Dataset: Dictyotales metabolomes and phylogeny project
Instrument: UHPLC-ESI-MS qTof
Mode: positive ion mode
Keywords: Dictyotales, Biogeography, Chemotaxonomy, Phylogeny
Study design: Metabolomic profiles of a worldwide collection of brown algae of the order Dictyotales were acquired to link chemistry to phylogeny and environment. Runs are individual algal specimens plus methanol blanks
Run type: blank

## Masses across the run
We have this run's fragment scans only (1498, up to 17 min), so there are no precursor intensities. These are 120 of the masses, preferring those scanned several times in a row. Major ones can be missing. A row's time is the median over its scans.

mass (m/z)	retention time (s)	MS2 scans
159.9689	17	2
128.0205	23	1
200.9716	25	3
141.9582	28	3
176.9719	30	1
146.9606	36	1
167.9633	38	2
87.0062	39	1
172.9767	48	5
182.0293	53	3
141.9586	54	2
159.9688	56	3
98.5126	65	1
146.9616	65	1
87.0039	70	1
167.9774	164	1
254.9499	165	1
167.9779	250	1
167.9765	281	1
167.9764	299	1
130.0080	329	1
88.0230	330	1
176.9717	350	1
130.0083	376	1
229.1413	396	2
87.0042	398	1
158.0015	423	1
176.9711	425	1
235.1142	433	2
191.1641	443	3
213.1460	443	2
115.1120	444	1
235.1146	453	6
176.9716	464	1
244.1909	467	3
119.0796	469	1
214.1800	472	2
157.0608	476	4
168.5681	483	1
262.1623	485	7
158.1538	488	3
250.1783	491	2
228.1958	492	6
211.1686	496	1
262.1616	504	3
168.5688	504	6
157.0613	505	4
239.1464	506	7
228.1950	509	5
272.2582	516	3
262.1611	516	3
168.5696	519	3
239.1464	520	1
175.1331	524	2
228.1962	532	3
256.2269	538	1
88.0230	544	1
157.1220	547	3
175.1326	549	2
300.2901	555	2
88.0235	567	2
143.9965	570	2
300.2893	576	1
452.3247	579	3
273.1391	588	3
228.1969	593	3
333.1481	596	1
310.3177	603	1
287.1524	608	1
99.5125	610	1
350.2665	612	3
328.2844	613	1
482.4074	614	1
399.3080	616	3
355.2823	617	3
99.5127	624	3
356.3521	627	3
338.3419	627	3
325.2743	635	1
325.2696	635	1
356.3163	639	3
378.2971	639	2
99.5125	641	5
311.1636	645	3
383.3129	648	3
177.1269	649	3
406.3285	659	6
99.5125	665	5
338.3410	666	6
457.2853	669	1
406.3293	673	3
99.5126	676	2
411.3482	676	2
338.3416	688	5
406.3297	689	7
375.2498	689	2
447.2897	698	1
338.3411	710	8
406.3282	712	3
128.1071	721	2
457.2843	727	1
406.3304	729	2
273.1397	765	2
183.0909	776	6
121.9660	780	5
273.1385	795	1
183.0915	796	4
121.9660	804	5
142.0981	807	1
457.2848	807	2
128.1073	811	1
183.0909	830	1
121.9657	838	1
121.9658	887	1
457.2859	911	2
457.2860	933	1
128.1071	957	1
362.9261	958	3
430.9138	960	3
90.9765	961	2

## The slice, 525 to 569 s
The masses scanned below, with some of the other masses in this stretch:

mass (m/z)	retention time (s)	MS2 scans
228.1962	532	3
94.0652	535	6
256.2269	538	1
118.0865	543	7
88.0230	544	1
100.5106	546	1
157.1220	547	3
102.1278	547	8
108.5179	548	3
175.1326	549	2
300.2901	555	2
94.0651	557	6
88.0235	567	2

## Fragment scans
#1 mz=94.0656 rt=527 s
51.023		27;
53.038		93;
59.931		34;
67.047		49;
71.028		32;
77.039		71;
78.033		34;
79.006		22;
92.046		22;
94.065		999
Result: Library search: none. No formula scored well. Losses from the precursor: NH3 to 77.039.

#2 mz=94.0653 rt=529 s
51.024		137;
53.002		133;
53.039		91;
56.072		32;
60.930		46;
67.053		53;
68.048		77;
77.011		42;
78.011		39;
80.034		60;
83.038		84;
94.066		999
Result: Best ion formula, uncertain: C6H8N+.

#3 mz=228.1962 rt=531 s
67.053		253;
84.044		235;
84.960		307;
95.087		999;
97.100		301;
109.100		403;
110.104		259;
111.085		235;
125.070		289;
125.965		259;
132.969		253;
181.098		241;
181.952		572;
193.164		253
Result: Composition C13H26NO2+; not identified further. This scan alone may not settle the call. Much of the strong signal is not assigned to this ion.

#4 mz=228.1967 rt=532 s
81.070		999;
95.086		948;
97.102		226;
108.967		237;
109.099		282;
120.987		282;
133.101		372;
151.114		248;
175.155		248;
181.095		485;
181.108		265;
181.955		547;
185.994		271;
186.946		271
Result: Composition C13H26NO2+; not identified further. This scan alone may not settle the call. Much of the strong signal is not assigned to this ion.

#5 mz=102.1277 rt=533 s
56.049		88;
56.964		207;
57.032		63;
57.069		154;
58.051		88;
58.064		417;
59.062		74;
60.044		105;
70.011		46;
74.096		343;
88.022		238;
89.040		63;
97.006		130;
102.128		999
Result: Tentatively Triethylamine, CCN(CC)CC (C6H15N, [M+H]+).

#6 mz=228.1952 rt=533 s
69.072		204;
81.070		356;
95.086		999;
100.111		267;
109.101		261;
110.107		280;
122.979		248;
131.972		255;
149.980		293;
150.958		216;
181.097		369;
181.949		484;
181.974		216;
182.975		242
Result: Composition C13H26NO2+; not identified further. Much of the strong signal is not assigned to this ion.

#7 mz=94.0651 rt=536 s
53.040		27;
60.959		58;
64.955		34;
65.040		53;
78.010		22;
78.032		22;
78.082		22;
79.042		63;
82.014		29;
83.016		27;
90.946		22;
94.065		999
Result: Composition C6H8N+; not identified further.

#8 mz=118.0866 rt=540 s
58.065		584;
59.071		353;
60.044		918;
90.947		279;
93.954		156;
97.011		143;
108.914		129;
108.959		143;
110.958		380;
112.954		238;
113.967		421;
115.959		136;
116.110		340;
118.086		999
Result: Best ion formula, uncertain: C5H12NO2+. Much of the strong signal is not assigned to this ion.

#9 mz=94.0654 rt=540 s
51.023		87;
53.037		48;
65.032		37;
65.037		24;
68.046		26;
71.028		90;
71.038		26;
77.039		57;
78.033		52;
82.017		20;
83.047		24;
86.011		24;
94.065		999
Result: Best ion formula, uncertain: C6H8N+.

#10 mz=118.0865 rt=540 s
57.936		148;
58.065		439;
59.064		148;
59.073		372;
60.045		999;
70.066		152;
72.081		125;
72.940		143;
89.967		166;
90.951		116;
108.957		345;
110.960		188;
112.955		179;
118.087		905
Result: Best ion formula, uncertain: C5H12NO2+. (p = 0.85).
Peak formulas, by exact mass:
118.087 C5H12NO2+ (precursor)
72.081 C4H10N+ (CH2O2 lost)
70.066 C4H8N+ (CH4O2 lost)
60.045 C2H6NO+ (C3H6O lost)
58.065 C3H8N+ (C2H4O2 lost)

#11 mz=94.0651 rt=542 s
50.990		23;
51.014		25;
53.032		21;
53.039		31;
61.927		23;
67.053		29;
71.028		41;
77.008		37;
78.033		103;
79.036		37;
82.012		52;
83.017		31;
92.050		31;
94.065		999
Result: Likely formula C6H7N ([M+H]+, ion C6H8N+).

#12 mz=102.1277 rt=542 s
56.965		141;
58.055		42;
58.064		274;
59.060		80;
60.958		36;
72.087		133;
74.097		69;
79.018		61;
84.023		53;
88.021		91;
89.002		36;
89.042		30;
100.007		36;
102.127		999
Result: Composition C6H16N+; not identified further. This scan alone may not settle the call.

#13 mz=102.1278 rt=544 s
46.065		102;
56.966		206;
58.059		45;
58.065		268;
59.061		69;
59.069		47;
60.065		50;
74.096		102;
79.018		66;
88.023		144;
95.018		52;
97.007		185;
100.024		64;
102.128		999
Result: Tentatively Triethylamine, CCN(CC)CC (C6H15N, [M+H]+).

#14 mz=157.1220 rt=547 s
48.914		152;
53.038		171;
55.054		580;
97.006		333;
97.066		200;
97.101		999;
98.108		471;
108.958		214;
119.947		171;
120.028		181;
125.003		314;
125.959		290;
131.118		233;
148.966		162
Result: Composition C9H17O2+; not identified further. Much of the strong signal is not assigned to this ion.

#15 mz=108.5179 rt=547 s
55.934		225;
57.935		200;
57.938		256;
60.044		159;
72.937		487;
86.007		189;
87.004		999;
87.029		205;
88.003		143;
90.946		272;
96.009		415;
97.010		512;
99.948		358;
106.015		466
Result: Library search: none. No formula scored well.

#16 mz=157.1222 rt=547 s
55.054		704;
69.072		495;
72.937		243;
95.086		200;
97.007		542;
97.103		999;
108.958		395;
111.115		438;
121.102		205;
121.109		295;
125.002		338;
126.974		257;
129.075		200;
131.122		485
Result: Composition C9H17O2+; not identified further. Much of the strong signal is not assigned to this ion.

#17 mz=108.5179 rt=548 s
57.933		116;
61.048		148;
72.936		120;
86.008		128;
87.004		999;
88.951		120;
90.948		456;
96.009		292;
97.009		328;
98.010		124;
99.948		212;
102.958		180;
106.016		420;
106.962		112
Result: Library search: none. No formula scored well.

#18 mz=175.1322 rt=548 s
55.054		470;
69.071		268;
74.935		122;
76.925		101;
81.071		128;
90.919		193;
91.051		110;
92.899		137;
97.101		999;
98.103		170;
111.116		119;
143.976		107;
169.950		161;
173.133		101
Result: Best ion formula, uncertain: C9H19O3+. (p = 0.89).
Peak formulas, by exact mass:
111.116 C8H15+ (CH2O2 + H2O lost)
97.101 C7H13+ (C2H6O3 lost)
69.071 C5H9+
55.054 C4H7+

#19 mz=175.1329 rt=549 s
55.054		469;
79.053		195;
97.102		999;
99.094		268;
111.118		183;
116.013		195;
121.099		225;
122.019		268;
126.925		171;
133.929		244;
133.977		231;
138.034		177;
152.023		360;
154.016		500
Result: Best ion formula, uncertain: C9H19O3+. Much of the strong signal is not assigned to this ion.

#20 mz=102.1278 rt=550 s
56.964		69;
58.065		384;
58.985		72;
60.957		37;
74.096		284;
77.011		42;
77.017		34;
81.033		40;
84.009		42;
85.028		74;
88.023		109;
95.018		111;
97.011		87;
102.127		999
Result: Likely formula C6H15N ([M+H]+, ion C6H16N+). (p = 0.89). Likely class: Organonitrogen compounds. This scan alone may not settle the call.
Peak formulas, by exact mass:
102.127 C6H16N+ (precursor)
74.096 C4H12N+ (C2H4 lost)
58.065 C3H8N+ (C3H8 lost)
Chance of each structure for C6H15N [M+H]+:
0.35 Triethylamine, CCN(CC)CC
0.31 hexylamine, CCCCCCN
0.34 something else

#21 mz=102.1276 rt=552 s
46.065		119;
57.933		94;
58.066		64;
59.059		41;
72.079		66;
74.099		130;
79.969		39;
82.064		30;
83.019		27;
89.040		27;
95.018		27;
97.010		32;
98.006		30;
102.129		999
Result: Likely formula C6H15N ([M+H]+, ion C6H16N+).

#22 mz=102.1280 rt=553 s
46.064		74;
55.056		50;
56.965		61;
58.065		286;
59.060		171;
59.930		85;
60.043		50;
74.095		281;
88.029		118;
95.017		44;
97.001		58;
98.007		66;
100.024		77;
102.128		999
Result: Composition C6H16N+; not identified further. This scan alone may not settle the call.

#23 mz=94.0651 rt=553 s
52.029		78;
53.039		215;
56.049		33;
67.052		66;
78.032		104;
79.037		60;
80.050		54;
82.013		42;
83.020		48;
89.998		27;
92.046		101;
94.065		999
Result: Composition C6H8N+; not identified further. This scan alone may not settle the call.

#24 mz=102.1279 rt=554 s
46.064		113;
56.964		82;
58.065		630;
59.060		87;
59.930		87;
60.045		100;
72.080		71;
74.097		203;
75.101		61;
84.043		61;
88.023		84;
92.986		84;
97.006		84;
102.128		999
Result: Likely formula C6H15N ([M+H]+, ion C6H16N+). This scan alone may not settle the call. (p = 0.91).
Peak formulas, by exact mass:
102.128 C6H16N+ (precursor)
74.097 C4H12N+ (C2H4 lost)
72.080 C4H10N+ (C2H6 lost)
58.065 C3H8N+ (C3H8 lost)
46.064 C2H8N+ (C4H8 lost)
Chance of each structure for C6H15N [M+H]+:
0.46 Triethylamine, CCN(CC)CC
0.54 something else

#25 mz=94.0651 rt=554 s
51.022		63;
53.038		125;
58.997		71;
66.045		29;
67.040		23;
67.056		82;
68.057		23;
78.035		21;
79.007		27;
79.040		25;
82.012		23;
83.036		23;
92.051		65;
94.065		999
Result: Composition C6H8N+; not identified further.

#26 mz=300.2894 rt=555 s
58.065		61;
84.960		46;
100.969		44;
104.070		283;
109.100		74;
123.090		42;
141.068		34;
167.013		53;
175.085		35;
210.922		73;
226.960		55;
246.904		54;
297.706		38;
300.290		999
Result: Composition C18H38NO2+; not identified further.

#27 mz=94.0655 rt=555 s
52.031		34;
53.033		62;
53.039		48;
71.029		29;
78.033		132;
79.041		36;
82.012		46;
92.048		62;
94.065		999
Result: Composition C6H8N+; not identified further. This scan alone may not settle the call.

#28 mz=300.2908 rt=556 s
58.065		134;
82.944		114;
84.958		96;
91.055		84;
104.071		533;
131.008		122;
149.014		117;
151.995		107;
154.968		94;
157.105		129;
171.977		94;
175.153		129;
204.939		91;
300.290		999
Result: Composition C18H38NO2+; not identified further. This scan alone may not settle the call.

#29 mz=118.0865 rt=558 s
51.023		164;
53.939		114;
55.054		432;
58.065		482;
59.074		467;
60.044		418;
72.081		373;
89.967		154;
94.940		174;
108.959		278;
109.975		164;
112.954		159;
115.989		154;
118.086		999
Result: Composition C5H12NO2+; not identified further.

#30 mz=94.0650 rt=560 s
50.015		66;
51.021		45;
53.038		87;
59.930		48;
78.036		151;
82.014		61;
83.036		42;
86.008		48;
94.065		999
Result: Composition C6H8N+; not identified further. This scan alone may not settle the call.

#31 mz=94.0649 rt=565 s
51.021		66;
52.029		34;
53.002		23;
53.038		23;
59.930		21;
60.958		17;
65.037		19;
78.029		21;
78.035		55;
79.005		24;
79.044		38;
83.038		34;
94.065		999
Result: Composition C6H8N+; not identified further. This scan alone may not settle the call.

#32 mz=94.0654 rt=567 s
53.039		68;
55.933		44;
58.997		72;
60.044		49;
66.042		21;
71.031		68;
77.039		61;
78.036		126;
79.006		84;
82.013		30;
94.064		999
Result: Composition C6H8N+; not identified further. This scan alone may not settle the call.

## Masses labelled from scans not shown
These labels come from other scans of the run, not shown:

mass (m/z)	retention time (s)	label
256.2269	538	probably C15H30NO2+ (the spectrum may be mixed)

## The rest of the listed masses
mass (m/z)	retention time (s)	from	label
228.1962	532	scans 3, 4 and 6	probably C13H26NO2+ (the spectrum may be mixed)
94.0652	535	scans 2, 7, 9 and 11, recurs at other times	probably C6H7N [M+H]+ (perhaps background, or a peak's tail)
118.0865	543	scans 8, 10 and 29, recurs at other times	tentatively C5H12NO2+ (the spectrum may be mixed) (perhaps background, or a peak's tail)
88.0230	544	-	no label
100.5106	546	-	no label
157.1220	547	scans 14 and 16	probably C9H17O2+ (the spectrum may be mixed)
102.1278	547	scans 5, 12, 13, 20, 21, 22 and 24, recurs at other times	tentatively Triethylamine, C6H15N [M+H]+, usually a lab contaminant (perhaps background, or a peak's tail)
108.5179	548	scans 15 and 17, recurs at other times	no label (perhaps background, or a peak's tail)
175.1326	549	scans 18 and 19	tentatively C9H19O3+
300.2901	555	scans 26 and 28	probably C18H38NO2+
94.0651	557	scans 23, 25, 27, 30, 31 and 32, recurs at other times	probably C6H8N+ (perhaps background, or a peak's tail)
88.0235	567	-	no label